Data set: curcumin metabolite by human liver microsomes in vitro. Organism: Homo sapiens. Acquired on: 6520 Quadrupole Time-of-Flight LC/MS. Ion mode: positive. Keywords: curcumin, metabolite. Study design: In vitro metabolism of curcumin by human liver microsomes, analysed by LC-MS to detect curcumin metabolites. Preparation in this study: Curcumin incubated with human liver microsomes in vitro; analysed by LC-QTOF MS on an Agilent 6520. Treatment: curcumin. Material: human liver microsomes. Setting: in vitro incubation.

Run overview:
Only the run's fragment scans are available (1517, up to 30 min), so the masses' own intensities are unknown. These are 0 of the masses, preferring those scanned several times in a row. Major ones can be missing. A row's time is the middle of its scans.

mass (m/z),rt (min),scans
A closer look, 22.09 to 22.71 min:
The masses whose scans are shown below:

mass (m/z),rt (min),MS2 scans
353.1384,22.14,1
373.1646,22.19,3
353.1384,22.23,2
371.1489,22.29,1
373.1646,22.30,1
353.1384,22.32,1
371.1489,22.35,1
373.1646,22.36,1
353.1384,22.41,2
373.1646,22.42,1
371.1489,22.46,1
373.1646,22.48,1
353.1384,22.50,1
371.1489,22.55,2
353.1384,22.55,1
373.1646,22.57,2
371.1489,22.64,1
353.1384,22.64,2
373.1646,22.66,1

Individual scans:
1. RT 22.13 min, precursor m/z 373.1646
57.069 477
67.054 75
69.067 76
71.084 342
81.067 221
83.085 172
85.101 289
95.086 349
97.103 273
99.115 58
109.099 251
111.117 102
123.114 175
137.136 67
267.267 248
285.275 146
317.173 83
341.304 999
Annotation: Fragments with one fitting formula: 111.117 C8H15+, 95.086 C7H11+, 85.101 C6H13+, 83.085 C6H11+, 71.084 C5H11+, 67.054 C5H7+, 57.069 C4H9+.

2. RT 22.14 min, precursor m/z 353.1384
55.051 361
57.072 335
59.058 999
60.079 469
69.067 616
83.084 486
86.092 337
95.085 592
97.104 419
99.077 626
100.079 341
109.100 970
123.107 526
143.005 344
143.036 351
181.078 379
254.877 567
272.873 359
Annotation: Fragments with one fitting formula: 109.100 C8H13+, 95.085 C7H11+.

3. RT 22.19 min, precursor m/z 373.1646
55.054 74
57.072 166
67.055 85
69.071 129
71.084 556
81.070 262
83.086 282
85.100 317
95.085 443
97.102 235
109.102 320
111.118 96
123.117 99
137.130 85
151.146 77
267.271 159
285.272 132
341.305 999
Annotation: Fragments with one fitting formula: 123.117 C9H15+, 111.118 C8H15+, 95.085 C7H11+, 85.100 C6H13+, 83.086 C6H11+, 81.070 C6H9+, 55.054 C4H7+.

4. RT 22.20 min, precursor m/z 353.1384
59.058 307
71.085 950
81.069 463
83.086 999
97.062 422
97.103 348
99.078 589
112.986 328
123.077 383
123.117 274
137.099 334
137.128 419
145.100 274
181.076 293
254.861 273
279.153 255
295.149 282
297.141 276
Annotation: Fragments with one fitting formula: 145.100 C11H13+, 123.117 C9H15+, 83.086 C6H11+, 81.069 C6H9+, 71.085 C5H11+.

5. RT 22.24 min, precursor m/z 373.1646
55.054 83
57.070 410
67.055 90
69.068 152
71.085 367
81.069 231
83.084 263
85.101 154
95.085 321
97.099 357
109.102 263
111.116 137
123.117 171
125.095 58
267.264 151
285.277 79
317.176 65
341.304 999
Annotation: Fragments with one fitting formula: 123.117 C9H15+, 111.116 C8H15+, 109.102 C8H13+, 95.085 C7H11+, 85.101 C6H13+, 81.069 C6H9+, 71.085 C5H11+, 67.055 C5H7+, 57.070 C4H9+, 55.054 C4H7+.

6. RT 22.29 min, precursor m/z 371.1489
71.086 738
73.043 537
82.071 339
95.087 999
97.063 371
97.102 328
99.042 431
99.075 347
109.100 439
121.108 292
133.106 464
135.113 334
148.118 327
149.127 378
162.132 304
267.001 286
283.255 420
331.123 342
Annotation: Fragments with one fitting formula: 149.127 C6H17N2O2+, 97.102 C7H13+, 71.086 C5H11+.

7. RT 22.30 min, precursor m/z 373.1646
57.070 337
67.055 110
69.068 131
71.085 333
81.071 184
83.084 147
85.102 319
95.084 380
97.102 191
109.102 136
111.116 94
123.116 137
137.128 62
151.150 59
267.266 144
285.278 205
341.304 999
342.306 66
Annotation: Fragments with one fitting formula: 123.116 C9H15+, 111.116 C8H15+, 97.102 C7H13+, 95.084 C7H11+, 85.102 C6H13+, 71.085 C5H11+, 67.055 C5H7+, 57.070 C4H9+.

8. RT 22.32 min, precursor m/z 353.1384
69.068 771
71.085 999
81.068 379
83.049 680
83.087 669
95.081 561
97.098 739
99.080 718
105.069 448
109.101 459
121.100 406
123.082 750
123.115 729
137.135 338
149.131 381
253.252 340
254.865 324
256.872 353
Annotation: Best ion formula, uncertain: C21H21O5+. A better scan would help confirm this. Some main peaks are unassigned, so the spectrum may be mixed.

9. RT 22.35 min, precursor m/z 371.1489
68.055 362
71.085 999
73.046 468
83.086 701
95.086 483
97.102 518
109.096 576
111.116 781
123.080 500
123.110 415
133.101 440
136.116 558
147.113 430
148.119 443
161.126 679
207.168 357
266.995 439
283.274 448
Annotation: Best ion formula, uncertain: C21H23O6+. Some main peaks are unassigned, so the spectrum may be mixed.

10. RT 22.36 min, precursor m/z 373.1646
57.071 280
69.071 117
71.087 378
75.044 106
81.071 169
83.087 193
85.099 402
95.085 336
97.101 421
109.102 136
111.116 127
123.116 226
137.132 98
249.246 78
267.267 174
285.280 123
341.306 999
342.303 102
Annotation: Fragments with one fitting formula: 137.132 C10H17+, 123.116 C9H15+, 111.116 C8H15+, 109.102 C8H13+, 97.101 C7H13+, 95.085 C7H11+, 81.071 C6H9+, 75.044 C3H7O2+, 57.071 C4H9+.

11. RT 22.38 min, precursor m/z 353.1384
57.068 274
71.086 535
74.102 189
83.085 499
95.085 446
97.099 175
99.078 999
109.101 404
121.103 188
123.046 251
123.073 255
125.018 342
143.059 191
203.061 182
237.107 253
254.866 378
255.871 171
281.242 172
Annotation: Best ion formula, uncertain: C21H21O5+. A better scan would help confirm this. Some main peaks are unassigned, so the spectrum may be mixed.

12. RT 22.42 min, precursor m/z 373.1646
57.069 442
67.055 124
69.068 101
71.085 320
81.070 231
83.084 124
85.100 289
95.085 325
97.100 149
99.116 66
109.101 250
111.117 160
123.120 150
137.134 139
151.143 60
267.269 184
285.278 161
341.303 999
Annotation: Fragments with one fitting formula: 111.117 C8H15+, 109.101 C8H13+, 99.116 C7H15+, 97.100 C7H13+, 95.085 C7H11+, 85.100 C6H13+, 81.070 C6H9+, 71.085 C5H11+, 67.055 C5H7+, 57.069 C4H9+.

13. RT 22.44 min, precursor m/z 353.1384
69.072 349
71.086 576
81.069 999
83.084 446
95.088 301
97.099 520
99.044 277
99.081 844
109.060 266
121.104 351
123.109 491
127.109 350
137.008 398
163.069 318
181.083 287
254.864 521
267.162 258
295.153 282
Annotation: Best ion formula, uncertain: C21H21O5+. Some main peaks are unassigned, so the spectrum may be mixed.

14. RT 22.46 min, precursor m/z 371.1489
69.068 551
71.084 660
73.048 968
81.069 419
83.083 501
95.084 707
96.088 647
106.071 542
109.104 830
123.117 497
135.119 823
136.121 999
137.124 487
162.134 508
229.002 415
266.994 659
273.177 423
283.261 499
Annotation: Best ion formula, uncertain: C21H23O6+. This ion alone may not settle the call. Some main peaks are unassigned, so the spectrum may be mixed.

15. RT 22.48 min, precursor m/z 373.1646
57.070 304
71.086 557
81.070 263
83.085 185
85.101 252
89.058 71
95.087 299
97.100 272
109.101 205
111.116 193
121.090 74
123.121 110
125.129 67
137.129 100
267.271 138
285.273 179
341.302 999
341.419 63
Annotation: Fragments with one fitting formula: 111.116 C8H15+, 109.101 C8H13+, 97.100 C7H13+, 85.101 C6H13+, 83.085 C6H11+, 81.070 C6H9+, 71.086 C5H11+, 57.070 C4H9+.

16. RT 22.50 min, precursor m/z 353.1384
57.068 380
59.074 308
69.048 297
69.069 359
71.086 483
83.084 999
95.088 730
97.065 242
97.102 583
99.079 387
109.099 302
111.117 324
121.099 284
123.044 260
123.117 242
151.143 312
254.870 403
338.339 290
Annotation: Best ion formula, uncertain: C21H21O5+. A better scan would help confirm this. Some main peaks are unassigned, so the spectrum may be mixed.

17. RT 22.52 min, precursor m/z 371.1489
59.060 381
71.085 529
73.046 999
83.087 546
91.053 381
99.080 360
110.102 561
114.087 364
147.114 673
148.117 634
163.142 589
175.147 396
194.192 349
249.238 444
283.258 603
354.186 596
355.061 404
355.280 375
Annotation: Fragments with one fitting formula: 71.085 C5H11+, 59.060 C2H7N2+.

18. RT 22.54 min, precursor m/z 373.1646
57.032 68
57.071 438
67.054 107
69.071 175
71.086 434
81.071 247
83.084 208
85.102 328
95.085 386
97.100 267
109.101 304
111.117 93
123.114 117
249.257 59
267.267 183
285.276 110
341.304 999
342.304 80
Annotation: Fragments with one fitting formula: 111.117 C8H15+, 109.101 C8H13+, 97.100 C7H13+, 95.085 C7H11+, 85.102 C6H13+, 83.084 C6H11+, 71.086 C5H11+, 67.054 C5H7+.

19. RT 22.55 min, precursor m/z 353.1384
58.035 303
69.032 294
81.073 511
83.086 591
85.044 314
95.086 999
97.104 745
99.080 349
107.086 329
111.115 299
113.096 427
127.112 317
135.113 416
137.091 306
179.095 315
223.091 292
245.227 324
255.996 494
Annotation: Best ion formula, uncertain: C21H21O5+. Some main peaks are unassigned, so the spectrum may be mixed.

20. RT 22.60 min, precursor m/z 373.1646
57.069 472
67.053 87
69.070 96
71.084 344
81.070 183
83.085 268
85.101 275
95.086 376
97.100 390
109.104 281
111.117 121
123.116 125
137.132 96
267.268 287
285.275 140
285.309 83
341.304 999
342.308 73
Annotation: Fragments with one fitting formula: 137.132 C10H17+, 123.116 C9H15+, 111.117 C8H15+, 97.100 C7H13+, 95.086 C7H11+, 85.101 C6H13+, 83.085 C6H11+, 81.070 C6H9+, 69.070 C5H9+, 57.069 C4H9+.

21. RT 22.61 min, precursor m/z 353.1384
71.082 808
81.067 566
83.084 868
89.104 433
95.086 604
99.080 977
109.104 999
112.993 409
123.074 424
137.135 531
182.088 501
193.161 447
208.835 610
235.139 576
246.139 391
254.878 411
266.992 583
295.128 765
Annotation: Best ion formula, uncertain: C21H21O5+. A better scan would help confirm this. Some main peaks are unassigned, so the spectrum may be mixed.

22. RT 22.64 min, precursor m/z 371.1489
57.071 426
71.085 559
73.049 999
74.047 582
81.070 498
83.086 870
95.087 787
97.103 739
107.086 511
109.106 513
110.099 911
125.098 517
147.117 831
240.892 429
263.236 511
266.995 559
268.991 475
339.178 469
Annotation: Fragments with one fitting formula: 147.117 C11H15+, 107.086 C8H11+, 83.086 C6H11+, 81.070 C6H9+, 71.085 C5H11+.

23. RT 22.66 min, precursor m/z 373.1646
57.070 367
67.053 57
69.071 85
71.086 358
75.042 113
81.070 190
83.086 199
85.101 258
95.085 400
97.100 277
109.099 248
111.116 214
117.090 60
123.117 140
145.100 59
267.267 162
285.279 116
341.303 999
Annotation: Fragments with one fitting formula: 145.100 C11H13+, 123.117 C9H15+, 111.116 C8H15+, 97.100 C7H13+, 95.085 C7H11+, 85.101 C6H13+, 83.086 C6H11+, 81.070 C6H9+, 71.086 C5H11+, 67.053 C5H7+, 57.070 C4H9+.

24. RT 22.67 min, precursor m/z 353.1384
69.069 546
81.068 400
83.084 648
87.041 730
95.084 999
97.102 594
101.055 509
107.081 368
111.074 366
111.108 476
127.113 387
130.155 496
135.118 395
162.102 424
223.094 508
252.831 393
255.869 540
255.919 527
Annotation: Fragments with one fitting formula: 107.081 C3H11N2O2+, 97.102 C7H13+, 83.084 C6H11+, 69.069 C5H9+.

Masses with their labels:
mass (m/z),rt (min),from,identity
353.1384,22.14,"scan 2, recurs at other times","unknown (perhaps background, or a peak's tail)"
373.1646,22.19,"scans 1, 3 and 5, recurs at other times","unknown (perhaps background, or a peak's tail)"
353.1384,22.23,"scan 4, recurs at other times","unknown (perhaps background, or a peak's tail)"
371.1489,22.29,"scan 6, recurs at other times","unknown (perhaps background, or a peak's tail)"
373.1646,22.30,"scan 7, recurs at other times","unknown (perhaps background, or a peak's tail)"
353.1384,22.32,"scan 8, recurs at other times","tentatively C21H21O5+ (the spectrum may be mixed) (perhaps background, or a peak's tail)"
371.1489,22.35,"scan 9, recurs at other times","tentatively C21H23O6+ (the spectrum may be mixed) (perhaps background, or a peak's tail)"
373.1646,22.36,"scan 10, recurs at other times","unknown (perhaps background, or a peak's tail)"
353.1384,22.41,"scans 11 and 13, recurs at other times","tentatively C21H21O5+ (the spectrum may be mixed) (perhaps background, or a peak's tail)"
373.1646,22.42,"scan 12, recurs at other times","unknown (perhaps background, or a peak's tail)"
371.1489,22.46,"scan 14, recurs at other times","tentatively C21H23O6+ (the spectrum may be mixed) (perhaps background, or a peak's tail)"
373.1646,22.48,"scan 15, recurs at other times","unknown (perhaps background, or a peak's tail)"
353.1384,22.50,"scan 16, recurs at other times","tentatively C21H21O5+ (the spectrum may be mixed) (perhaps background, or a peak's tail)"
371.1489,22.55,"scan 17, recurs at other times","unknown (perhaps background, or a peak's tail)"
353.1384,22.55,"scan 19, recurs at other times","tentatively C21H21O5+ (the spectrum may be mixed) (perhaps background, or a peak's tail)"
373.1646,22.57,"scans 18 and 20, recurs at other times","unknown (perhaps background, or a peak's tail)"
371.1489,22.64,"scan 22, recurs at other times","unknown (perhaps background, or a peak's tail)"
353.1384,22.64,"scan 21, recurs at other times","tentatively C21H21O5+ (the spectrum may be mixed) (perhaps background, or a peak's tail)"
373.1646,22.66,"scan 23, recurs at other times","unknown (perhaps background, or a peak's tail)"